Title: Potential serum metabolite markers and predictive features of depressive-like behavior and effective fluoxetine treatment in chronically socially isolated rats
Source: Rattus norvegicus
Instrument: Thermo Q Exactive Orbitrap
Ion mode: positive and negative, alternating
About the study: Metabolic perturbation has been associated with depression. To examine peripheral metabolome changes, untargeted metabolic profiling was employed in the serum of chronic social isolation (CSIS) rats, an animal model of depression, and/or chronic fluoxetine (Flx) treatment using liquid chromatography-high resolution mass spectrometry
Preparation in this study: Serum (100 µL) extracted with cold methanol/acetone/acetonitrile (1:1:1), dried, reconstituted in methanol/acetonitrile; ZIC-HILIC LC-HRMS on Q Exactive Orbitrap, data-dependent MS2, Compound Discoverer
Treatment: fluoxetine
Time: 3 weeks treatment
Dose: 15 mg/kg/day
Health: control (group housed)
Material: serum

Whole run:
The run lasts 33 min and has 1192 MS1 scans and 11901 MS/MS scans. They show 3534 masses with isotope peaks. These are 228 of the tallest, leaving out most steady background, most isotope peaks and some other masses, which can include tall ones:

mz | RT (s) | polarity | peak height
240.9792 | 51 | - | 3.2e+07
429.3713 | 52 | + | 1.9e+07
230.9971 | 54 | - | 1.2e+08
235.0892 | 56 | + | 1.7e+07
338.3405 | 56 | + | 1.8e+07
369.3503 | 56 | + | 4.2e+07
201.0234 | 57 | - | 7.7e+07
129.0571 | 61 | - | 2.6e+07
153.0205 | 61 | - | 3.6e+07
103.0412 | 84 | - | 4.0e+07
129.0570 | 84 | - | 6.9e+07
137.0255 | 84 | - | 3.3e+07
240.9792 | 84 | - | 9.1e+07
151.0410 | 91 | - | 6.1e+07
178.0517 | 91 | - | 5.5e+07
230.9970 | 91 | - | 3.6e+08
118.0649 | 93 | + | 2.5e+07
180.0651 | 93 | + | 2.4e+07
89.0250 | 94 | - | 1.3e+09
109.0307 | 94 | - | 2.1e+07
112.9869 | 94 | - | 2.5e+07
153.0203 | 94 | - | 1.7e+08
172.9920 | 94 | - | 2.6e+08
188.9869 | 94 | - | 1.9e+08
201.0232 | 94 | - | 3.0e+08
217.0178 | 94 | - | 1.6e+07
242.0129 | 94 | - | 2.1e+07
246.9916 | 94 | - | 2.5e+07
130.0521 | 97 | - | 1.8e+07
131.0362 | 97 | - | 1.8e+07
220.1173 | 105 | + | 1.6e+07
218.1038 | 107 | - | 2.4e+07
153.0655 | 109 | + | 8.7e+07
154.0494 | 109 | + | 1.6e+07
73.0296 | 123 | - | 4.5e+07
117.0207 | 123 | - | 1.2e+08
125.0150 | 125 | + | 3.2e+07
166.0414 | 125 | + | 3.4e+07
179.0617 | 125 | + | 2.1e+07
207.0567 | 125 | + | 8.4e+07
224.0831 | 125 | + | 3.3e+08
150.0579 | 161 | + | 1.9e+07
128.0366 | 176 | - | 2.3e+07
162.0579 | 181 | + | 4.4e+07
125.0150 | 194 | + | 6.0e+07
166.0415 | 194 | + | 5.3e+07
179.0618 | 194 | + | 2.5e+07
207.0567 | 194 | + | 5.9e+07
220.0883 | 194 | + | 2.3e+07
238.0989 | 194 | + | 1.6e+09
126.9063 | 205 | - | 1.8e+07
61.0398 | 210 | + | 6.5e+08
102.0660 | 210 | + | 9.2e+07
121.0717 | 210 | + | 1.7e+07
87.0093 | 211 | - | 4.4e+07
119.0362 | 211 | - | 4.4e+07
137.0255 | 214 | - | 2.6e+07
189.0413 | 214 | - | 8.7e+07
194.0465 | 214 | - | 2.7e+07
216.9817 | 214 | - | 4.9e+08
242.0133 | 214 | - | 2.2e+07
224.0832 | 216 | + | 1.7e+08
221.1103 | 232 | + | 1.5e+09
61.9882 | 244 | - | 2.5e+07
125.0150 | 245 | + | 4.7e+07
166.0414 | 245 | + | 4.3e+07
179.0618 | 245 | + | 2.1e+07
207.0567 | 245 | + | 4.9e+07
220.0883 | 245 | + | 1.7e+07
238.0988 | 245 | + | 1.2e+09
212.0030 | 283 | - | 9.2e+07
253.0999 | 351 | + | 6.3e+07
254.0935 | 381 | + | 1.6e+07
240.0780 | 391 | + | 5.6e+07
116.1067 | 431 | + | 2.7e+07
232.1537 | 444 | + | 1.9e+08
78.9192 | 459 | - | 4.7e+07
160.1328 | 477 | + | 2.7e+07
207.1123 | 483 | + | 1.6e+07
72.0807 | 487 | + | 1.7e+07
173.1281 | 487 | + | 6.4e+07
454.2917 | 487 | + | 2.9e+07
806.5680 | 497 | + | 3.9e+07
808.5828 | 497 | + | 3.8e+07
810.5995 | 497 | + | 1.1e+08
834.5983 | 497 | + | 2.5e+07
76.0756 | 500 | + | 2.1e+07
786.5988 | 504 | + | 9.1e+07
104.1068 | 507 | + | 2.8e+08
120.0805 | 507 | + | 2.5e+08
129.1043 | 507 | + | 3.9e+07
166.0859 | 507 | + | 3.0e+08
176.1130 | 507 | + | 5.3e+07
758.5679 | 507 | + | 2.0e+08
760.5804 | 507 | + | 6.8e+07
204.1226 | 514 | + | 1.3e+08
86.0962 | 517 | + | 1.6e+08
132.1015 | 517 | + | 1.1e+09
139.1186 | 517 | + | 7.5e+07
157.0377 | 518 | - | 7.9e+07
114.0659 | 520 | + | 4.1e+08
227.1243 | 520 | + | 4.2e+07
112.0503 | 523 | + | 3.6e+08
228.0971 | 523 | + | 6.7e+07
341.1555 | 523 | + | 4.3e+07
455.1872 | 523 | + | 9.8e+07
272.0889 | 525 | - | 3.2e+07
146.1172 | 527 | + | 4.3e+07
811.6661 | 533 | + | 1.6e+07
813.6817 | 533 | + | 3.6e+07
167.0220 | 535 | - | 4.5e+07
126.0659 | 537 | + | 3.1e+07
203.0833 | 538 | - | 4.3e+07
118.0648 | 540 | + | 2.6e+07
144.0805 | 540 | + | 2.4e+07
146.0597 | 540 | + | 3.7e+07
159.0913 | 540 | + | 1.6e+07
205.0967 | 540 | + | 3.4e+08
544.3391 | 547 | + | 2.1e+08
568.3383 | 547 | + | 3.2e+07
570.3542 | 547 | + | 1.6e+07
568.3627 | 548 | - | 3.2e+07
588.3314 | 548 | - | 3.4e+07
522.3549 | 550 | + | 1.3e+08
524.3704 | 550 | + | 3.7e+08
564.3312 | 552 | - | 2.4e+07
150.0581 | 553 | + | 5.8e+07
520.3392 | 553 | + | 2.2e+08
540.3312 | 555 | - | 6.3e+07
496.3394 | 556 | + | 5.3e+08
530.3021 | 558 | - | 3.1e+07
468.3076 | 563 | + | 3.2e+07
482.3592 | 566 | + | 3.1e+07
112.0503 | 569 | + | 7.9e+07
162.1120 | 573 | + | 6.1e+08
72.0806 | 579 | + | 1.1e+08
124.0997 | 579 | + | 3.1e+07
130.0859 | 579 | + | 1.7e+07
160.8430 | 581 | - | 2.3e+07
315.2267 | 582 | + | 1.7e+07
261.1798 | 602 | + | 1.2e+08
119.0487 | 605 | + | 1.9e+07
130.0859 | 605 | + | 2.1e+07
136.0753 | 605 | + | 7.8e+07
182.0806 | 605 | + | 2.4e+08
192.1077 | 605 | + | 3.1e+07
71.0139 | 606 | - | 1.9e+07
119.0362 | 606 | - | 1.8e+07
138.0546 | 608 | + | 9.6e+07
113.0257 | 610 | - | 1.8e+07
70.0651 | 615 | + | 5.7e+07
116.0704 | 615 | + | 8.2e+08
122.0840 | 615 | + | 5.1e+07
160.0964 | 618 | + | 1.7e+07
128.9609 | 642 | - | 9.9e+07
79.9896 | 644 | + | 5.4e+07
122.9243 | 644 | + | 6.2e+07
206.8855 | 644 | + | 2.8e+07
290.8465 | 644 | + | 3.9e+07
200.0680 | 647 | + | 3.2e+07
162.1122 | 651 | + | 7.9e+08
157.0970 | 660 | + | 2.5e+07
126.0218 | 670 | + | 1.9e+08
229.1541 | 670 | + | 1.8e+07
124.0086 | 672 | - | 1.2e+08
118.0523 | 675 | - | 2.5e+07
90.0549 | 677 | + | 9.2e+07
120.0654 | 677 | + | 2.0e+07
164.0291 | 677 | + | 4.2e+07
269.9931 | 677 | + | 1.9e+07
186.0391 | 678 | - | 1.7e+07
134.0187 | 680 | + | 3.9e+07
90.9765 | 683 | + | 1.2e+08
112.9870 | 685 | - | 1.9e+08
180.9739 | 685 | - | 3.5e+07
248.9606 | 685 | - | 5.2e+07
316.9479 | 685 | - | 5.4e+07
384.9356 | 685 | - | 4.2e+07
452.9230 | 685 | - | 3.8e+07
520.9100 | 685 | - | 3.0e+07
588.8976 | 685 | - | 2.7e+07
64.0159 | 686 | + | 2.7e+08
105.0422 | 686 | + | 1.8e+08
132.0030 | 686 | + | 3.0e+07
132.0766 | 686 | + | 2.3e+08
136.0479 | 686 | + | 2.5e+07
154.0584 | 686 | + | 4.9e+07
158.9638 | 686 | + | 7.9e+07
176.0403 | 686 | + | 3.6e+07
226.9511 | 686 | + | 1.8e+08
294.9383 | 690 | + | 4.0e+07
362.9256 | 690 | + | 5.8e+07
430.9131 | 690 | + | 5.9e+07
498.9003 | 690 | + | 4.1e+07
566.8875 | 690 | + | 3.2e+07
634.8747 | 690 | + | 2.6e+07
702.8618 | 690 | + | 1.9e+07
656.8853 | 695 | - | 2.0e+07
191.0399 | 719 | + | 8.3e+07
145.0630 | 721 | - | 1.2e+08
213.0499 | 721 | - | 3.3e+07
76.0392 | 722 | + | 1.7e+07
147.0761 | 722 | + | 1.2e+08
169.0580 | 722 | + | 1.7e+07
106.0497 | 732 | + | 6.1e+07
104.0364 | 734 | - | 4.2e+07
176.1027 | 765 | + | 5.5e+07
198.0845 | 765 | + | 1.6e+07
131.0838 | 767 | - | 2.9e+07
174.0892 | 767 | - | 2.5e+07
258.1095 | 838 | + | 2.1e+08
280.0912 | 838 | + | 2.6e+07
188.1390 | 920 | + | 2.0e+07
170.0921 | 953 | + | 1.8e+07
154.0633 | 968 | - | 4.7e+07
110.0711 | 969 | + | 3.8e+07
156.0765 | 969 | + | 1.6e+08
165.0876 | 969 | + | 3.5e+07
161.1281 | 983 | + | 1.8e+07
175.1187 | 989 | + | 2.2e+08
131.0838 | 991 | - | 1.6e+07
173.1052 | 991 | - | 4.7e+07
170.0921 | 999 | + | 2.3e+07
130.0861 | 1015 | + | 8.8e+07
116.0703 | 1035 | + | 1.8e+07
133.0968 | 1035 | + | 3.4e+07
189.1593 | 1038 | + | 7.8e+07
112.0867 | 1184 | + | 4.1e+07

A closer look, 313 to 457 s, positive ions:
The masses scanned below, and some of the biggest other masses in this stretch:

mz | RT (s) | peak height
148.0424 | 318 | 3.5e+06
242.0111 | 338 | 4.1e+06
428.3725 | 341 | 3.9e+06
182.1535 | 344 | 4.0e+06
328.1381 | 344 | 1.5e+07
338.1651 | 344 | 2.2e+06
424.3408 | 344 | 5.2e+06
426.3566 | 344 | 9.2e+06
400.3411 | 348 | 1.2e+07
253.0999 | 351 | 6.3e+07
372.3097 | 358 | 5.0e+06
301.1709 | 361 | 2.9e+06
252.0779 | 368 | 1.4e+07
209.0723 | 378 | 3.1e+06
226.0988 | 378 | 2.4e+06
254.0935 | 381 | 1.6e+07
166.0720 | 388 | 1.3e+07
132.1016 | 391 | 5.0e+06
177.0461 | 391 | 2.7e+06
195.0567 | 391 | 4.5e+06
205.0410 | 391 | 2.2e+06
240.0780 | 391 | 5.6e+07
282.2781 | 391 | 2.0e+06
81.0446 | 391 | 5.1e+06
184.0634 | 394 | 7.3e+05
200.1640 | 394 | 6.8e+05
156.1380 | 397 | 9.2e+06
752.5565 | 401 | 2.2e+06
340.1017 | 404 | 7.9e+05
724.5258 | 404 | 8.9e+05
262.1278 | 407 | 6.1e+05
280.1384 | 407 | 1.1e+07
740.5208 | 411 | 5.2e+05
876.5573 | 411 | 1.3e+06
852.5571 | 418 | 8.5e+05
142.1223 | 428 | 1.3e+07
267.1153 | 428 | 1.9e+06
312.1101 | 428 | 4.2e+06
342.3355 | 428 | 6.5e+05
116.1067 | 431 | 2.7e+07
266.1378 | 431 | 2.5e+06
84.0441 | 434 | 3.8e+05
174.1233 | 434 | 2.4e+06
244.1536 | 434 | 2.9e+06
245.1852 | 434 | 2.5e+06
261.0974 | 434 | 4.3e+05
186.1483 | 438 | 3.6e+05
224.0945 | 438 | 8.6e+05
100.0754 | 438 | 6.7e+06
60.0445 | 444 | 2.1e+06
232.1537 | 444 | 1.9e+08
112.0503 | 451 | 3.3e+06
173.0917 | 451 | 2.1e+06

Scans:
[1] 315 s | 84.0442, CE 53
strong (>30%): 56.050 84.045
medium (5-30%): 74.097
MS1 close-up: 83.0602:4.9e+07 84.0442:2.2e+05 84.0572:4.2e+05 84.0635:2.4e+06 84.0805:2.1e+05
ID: C4H6NO+; most likely C4H5NO as [M+H]+. No structure assigned. Estimated probability 0.82. The spectrum may be mixed.
Peak assignments:
56.050 = C3H6N+ (loss of CO)
84.045 = precursor

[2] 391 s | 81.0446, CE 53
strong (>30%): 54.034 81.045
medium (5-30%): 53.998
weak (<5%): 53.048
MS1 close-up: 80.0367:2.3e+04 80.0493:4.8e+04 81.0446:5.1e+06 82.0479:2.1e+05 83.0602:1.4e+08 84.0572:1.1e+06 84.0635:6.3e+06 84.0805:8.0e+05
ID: C4H5N2+; most likely C4H4N2 as [M+H]+. No structure assigned. Estimated probability 0.93.
Peak assignments:
54.034 = C3H4N+ (loss of HCN)
81.045 = precursor

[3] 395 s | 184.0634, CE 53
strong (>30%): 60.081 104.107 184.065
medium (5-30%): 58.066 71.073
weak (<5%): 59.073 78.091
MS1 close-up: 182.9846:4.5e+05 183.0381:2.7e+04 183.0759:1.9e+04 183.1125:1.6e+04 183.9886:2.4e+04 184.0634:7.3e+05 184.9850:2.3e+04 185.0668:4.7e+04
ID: The ion is C5H14NO4S+. Estimated probability 1.00. Likely class: Organic sulfuric acids and derivatives.
Peak assignments:
58.066 = C3H8N+
60.081 = C3H10N+
104.107 = C5H14NO+ (loss of SO3)
184.065 = precursor

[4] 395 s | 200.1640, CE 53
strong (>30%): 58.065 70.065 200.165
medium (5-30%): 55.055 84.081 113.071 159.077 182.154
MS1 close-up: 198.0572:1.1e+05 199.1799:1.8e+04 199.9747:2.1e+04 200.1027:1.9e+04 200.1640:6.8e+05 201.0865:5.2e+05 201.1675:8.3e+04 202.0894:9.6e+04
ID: The ion is C11H22NO2+. Estimated probability 0.91.
Peak assignments:
55.055 = C4H7+
58.065 = C3H8N+
70.065 = C4H8N+
84.081 = C5H10N+
182.154 = C11H20NO+ (loss of H2O)
200.165 = precursor

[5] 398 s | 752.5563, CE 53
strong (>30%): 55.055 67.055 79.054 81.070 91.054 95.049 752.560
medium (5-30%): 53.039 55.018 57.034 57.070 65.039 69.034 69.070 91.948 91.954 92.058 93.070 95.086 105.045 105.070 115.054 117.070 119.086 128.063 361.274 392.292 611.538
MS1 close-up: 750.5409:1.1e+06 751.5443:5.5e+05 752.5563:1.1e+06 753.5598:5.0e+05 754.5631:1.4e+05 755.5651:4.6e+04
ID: The ion is C43H79NO7P+. Estimated probability 0.97. Likely class: Glycerophospholipids.
Peak assignments:
53.039 = C4H5+
55.018 = C3H3O+
55.055 = C4H7+
57.034 = C3H5O+
57.070 = C4H9+
65.039 = C5H5+
67.055 = C5H7+
69.034 = C4H5O+
69.070 = C5H9+
79.054 = C6H7+
81.070 = C6H9+
91.054 = C7H7+
93.070 = C7H9+
95.049 = C6H7O+
95.086 = C7H11+
105.070 = C8H9+
115.054 = C9H7+
117.070 = C9H9+
119.086 = C9H11+
752.560 = precursor

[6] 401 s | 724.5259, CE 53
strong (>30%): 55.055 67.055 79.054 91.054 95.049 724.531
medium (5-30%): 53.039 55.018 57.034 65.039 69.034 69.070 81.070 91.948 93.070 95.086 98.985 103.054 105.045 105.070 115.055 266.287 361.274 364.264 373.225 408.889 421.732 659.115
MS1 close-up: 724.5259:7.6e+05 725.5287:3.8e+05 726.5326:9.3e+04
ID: The ion is C41H75NO7P+. Estimated probability 0.96. Likely class: Glycerophospholipids.
Peak assignments:
53.039 = C4H5+
55.018 = C3H3O+
55.055 = C4H7+
57.034 = C3H5O+
65.039 = C5H5+
67.055 = C5H7+
69.034 = C4H5O+
69.070 = C5H9+
79.054 = C6H7+
81.070 = C6H9+
91.054 = C7H7+
93.070 = C7H9+
95.049 = C6H7O+
95.086 = C7H11+
98.985 = H4O4P+
103.054 = C8H7+
105.070 = C8H9+
115.055 = C9H7+
361.274 = C23H37O3+
364.264 = C25H34NO+
724.531 = precursor

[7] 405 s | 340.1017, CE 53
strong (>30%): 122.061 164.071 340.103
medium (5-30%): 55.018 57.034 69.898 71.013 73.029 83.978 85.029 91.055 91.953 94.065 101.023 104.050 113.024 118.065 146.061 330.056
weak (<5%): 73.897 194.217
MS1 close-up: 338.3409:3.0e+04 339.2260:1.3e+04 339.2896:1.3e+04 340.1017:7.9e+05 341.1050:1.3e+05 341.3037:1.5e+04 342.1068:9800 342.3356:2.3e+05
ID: Level 3: related to the [M+H]+ ion of Acetaminophen glucuronide, CC(=O)Nc1ccc(OC2OC(C(=O)O)C(O)C(O)C2O)cc1, with +C (+12.0000 Da). Formula C15H17NO8, [M+H]+. The scaffold is a hypothesis.
Peak assignments:
55.018 = C3H3O+
57.034 = C3H5O+
71.013 = C3H3O2+
73.029 = C3H5O2+
85.029 = C4H5O2+
94.065 = C6H8N+
101.023 = C4H5O3+
104.050 = C7H6N+
113.024 = C5H5O3+
122.061 = C7H8NO+
146.061 = C9H8NO+
164.071 = C9H10NO2+
340.103 = precursor

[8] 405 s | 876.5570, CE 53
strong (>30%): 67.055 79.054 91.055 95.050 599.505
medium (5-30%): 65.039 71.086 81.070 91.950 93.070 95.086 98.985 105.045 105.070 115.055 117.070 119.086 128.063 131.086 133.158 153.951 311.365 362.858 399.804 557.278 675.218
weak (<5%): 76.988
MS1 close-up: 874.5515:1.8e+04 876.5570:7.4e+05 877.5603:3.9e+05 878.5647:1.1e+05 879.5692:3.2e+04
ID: phosphatidylinositol; PI 36:4; C45H79O13P; [M+NH4]+.
Peak assignments:
65.039 = C5H5+
67.055 = C5H7+
71.086 = C5H11+
79.054 = C6H7+
81.070 = C6H9+
91.055 = C7H7+
93.070 = C7H9+
95.050 = C6H7O+
95.086 = C7H11+
98.985 = H4O4P+
105.070 = C8H9+
115.055 = C9H7+
117.070 = C9H9+
119.086 = C9H11+
131.086 = C10H11+
599.505 = C39H67O4+

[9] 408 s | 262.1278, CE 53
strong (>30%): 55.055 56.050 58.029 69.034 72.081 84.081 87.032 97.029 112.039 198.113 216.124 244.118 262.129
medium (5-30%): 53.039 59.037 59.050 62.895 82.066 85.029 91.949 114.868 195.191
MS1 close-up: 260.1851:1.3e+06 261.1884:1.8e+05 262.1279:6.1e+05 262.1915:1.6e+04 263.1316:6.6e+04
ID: The ion is C11H20NO6+. Estimated probability 0.98.
Structure candidates for C11H21NO7 [M+H-H2O]+, most likely first:
CC(C)C(NC(C=O)C(O)C(O)C(O)CO)C(=O)O (15%)
CC(C)C(N)C(=O)C(=O)C(O)C(O)C(O)C(O)CO (11%)
other (74%)
Peak assignments:
53.039 = C4H5+
55.055 = C4H7+
56.050 = C3H6N+
58.029 = C2H4NO+
59.050 = C3H7O+
69.034 = C4H5O+
72.081 = C4H10N+
82.066 = C5H8N+
84.081 = C5H10N+
85.029 = C4H5O2+
97.029 = C5H5O2+
112.039 = C5H6NO2+
198.113 = C10H16NO3+ (loss of CH2O2 + H2O)
216.124 = C10H18NO4+ (loss of CH2O2)
244.118 = C11H18NO5+ (loss of H2O)
262.129 = precursor

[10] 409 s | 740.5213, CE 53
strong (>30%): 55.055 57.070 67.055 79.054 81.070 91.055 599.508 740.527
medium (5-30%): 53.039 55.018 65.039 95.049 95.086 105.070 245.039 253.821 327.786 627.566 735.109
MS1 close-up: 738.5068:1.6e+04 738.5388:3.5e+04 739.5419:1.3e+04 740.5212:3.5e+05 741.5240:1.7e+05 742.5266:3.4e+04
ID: Lipid: PE 36:4 (C41H74NO8P, [M+H]+).
Peak assignments:
53.039 = C4H5+
55.018 = C3H3O+
55.055 = C4H7+
57.070 = C4H9+
65.039 = C5H5+
67.055 = C5H7+
79.054 = C6H7+
81.070 = C6H9+
91.055 = C7H7+
95.049 = C6H7O+
95.086 = C7H11+
105.070 = C8H9+
740.527 = precursor

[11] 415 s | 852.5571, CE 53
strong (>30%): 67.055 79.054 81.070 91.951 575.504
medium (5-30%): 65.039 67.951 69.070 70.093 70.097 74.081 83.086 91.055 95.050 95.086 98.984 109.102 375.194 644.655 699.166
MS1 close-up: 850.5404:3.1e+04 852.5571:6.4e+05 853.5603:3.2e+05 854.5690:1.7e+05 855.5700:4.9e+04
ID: Lipid: PI 34:2 (C43H79O13P, [M+NH4]+).
Peak assignments:
65.039 = C5H5+
67.055 = C5H7+
69.070 = C5H9+
79.054 = C6H7+
81.070 = C6H9+
83.086 = C6H11+
91.055 = C7H7+
95.050 = C6H7O+
95.086 = C7H11+
98.984 = H4O4P+
109.102 = C8H13+
375.194 = C18H32O6P+
575.504 = C37H67O4+

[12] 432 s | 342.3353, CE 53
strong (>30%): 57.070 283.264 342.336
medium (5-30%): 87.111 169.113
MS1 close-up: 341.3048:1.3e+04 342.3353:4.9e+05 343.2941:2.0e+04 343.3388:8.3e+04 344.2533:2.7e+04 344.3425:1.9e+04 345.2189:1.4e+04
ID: The ion is C21H44NO2+. Estimated probability 0.95.
Structure candidates for C21H44NO2 [M]+, most likely first:
hexadecanoylcholine, CCCCCCCCCCCCCCCC(=O)OCC[N+](C)(C)C (13%)
other (87%)
Peak assignments:
57.070 = C4H9+
283.264 = C18H35O2+ (loss of C3H9N)
342.336 = precursor

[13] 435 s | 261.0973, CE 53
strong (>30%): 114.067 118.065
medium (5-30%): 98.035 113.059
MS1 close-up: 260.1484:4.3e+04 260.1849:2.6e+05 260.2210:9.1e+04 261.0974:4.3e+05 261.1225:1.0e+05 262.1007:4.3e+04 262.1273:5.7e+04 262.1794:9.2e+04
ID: C12H13N4O3+; most likely C12H12N4O3 as [M+H]+. No structure assigned. This scan alone may not settle the call. Estimated probability 0.77.
Structure candidates for C12H12N4O3 [M+H]+, most likely first:
Cn1c(N)nc(O)c1C1(O)C(=O)Nc2ccccc21 (12%)
other (88%)
Peak assignments:
98.035 = C3H4N3O+
114.067 = C4H8N3O+
118.065 = C8H8N+

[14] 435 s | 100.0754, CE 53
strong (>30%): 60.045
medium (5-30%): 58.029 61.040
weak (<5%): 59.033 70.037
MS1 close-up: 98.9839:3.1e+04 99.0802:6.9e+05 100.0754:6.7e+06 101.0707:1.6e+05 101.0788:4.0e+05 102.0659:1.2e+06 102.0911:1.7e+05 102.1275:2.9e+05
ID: The ion is C5H10NO+. Estimated probability 1.00.
Peak assignments:
58.029 = C2H4NO+ (loss of C3H6)
60.045 = C2H6NO+ (loss of C3H4)

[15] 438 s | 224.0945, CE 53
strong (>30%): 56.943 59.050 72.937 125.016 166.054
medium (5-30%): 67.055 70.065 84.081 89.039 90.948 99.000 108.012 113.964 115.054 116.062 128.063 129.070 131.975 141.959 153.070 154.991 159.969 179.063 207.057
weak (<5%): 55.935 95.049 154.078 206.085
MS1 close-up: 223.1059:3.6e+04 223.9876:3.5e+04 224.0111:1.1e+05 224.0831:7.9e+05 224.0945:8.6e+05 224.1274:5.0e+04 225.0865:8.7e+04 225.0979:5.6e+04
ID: Unassigned. The spectrum may be mixed.

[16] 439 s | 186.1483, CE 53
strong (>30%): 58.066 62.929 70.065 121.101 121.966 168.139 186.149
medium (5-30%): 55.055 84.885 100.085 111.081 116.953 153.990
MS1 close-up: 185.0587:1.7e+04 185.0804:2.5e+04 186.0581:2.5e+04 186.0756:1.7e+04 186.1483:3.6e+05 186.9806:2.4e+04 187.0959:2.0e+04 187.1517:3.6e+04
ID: C10H20NO2+; most likely C10H19NO2 as [M+H]+. No structure assigned. Estimated probability 0.73.
Peak assignments:
55.055 = C4H7+
58.066 = C3H8N+
70.065 = C4H8N+
111.081 = C7H11O+ (loss of C3H9NO)
121.101 = C9H13+
168.139 = C10H18NO+ (loss of H2O)
186.149 = precursor

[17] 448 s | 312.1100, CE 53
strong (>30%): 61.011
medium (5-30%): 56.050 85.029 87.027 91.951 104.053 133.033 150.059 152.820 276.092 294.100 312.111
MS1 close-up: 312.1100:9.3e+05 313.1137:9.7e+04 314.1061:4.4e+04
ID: C11H22NO7S+; most likely C11H21NO7S as [M+H]+. No structure assigned. Estimated probability 0.96.
Peak assignments:
56.050 = C3H6N+
61.011 = C2H5S+
85.029 = C4H5O2+
87.027 = C4H7S+
104.053 = C4H10NS+
133.033 = C5H9O2S+
150.059 = C5H12NO2S+
276.092 = C11H18NO5S+ (loss of 2 H2O)
312.111 = precursor

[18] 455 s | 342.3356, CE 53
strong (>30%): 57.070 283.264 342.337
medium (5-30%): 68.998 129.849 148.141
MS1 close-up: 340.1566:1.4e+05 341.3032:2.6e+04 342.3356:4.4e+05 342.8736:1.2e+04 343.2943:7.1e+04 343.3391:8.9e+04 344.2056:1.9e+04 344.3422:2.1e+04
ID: The ion is C21H44NO2+. Estimated probability 0.98.
Structure candidates for C21H44NO2 [M]+, most likely first:
hexadecanoylcholine, CCCCCCCCCCCCCCCC(=O)OCC[N+](C)(C)C (24%)
other (76%)
Peak assignments:
57.070 = C4H9+
283.264 = C18H35O2+ (loss of C3H9N)
342.337 = precursor

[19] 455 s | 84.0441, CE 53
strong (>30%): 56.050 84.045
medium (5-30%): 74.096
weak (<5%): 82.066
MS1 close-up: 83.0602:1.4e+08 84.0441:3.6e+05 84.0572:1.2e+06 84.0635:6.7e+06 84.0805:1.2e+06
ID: C4H6NO+; most likely C4H5NO as [M+H]+. No structure assigned. Estimated probability 0.88. The spectrum may be mixed.
Peak assignments:
56.050 = C3H6N+ (loss of CO)
84.045 = precursor

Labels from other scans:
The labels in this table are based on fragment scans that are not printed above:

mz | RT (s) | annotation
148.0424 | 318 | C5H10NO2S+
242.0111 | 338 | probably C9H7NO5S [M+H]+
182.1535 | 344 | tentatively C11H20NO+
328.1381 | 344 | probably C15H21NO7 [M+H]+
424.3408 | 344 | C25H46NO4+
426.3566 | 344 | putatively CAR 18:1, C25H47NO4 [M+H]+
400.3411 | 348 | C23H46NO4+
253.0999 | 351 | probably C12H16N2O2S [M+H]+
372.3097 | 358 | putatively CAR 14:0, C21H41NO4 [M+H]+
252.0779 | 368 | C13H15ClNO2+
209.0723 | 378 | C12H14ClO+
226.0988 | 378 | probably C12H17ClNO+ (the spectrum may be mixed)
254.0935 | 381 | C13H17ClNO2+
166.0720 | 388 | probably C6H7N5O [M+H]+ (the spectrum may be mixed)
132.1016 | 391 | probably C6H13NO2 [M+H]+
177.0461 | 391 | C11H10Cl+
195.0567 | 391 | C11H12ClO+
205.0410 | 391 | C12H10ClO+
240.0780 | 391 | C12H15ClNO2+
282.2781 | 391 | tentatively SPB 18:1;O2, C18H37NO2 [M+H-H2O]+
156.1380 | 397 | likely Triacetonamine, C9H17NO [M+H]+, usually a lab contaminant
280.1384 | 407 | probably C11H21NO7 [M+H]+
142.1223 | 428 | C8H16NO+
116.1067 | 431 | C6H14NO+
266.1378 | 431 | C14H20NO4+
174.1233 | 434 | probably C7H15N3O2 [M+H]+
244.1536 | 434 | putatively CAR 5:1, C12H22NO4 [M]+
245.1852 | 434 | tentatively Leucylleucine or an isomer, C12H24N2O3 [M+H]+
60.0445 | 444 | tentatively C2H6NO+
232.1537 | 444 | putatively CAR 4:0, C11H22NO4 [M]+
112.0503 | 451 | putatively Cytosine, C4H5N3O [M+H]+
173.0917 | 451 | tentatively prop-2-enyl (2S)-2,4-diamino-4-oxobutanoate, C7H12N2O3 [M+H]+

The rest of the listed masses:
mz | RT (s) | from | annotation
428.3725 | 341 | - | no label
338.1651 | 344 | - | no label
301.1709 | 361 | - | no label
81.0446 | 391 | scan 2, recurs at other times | probably C4H4N2 [M+H]+ (perhaps background, or a peak's tail)
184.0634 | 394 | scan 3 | C5H14NO4S+
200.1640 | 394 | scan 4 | C11H22NO2+
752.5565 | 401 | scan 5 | C43H79NO7P+
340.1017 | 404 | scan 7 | probably C15H17NO8 [M+H]+
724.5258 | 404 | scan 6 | C41H75NO7P+
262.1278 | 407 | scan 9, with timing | probably [M+H-H2O]+ of the molecule that gives 280.1384 (C11H21NO7)
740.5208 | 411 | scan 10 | PE 36:4, C41H74NO8P [M+H]+
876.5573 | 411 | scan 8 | PI 36:4, C45H79O13P [M+NH4]+
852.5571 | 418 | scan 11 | PI 34:2, C43H79O13P [M+NH4]+
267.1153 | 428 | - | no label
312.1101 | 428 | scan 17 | probably C11H21NO7S [M+H]+
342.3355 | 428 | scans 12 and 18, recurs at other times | C21H44NO2+ (perhaps background, or a peak's tail)
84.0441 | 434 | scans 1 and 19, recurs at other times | probably C4H5NO [M+H]+ (the spectrum may be mixed) (perhaps background, or a peak's tail)
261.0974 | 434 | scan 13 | probably C12H12N4O3 [M+H]+
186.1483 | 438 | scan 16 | probably C10H19NO2 [M+H]+
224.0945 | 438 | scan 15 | no label
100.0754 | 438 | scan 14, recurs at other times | C5H10NO+ (perhaps background, or a peak's tail)

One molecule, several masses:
- At 407 s, 2 masses probably come from one molecule, C11H21NO7: 280.1384 [M+H]+ and 262.1278 [M+H-H2O]+.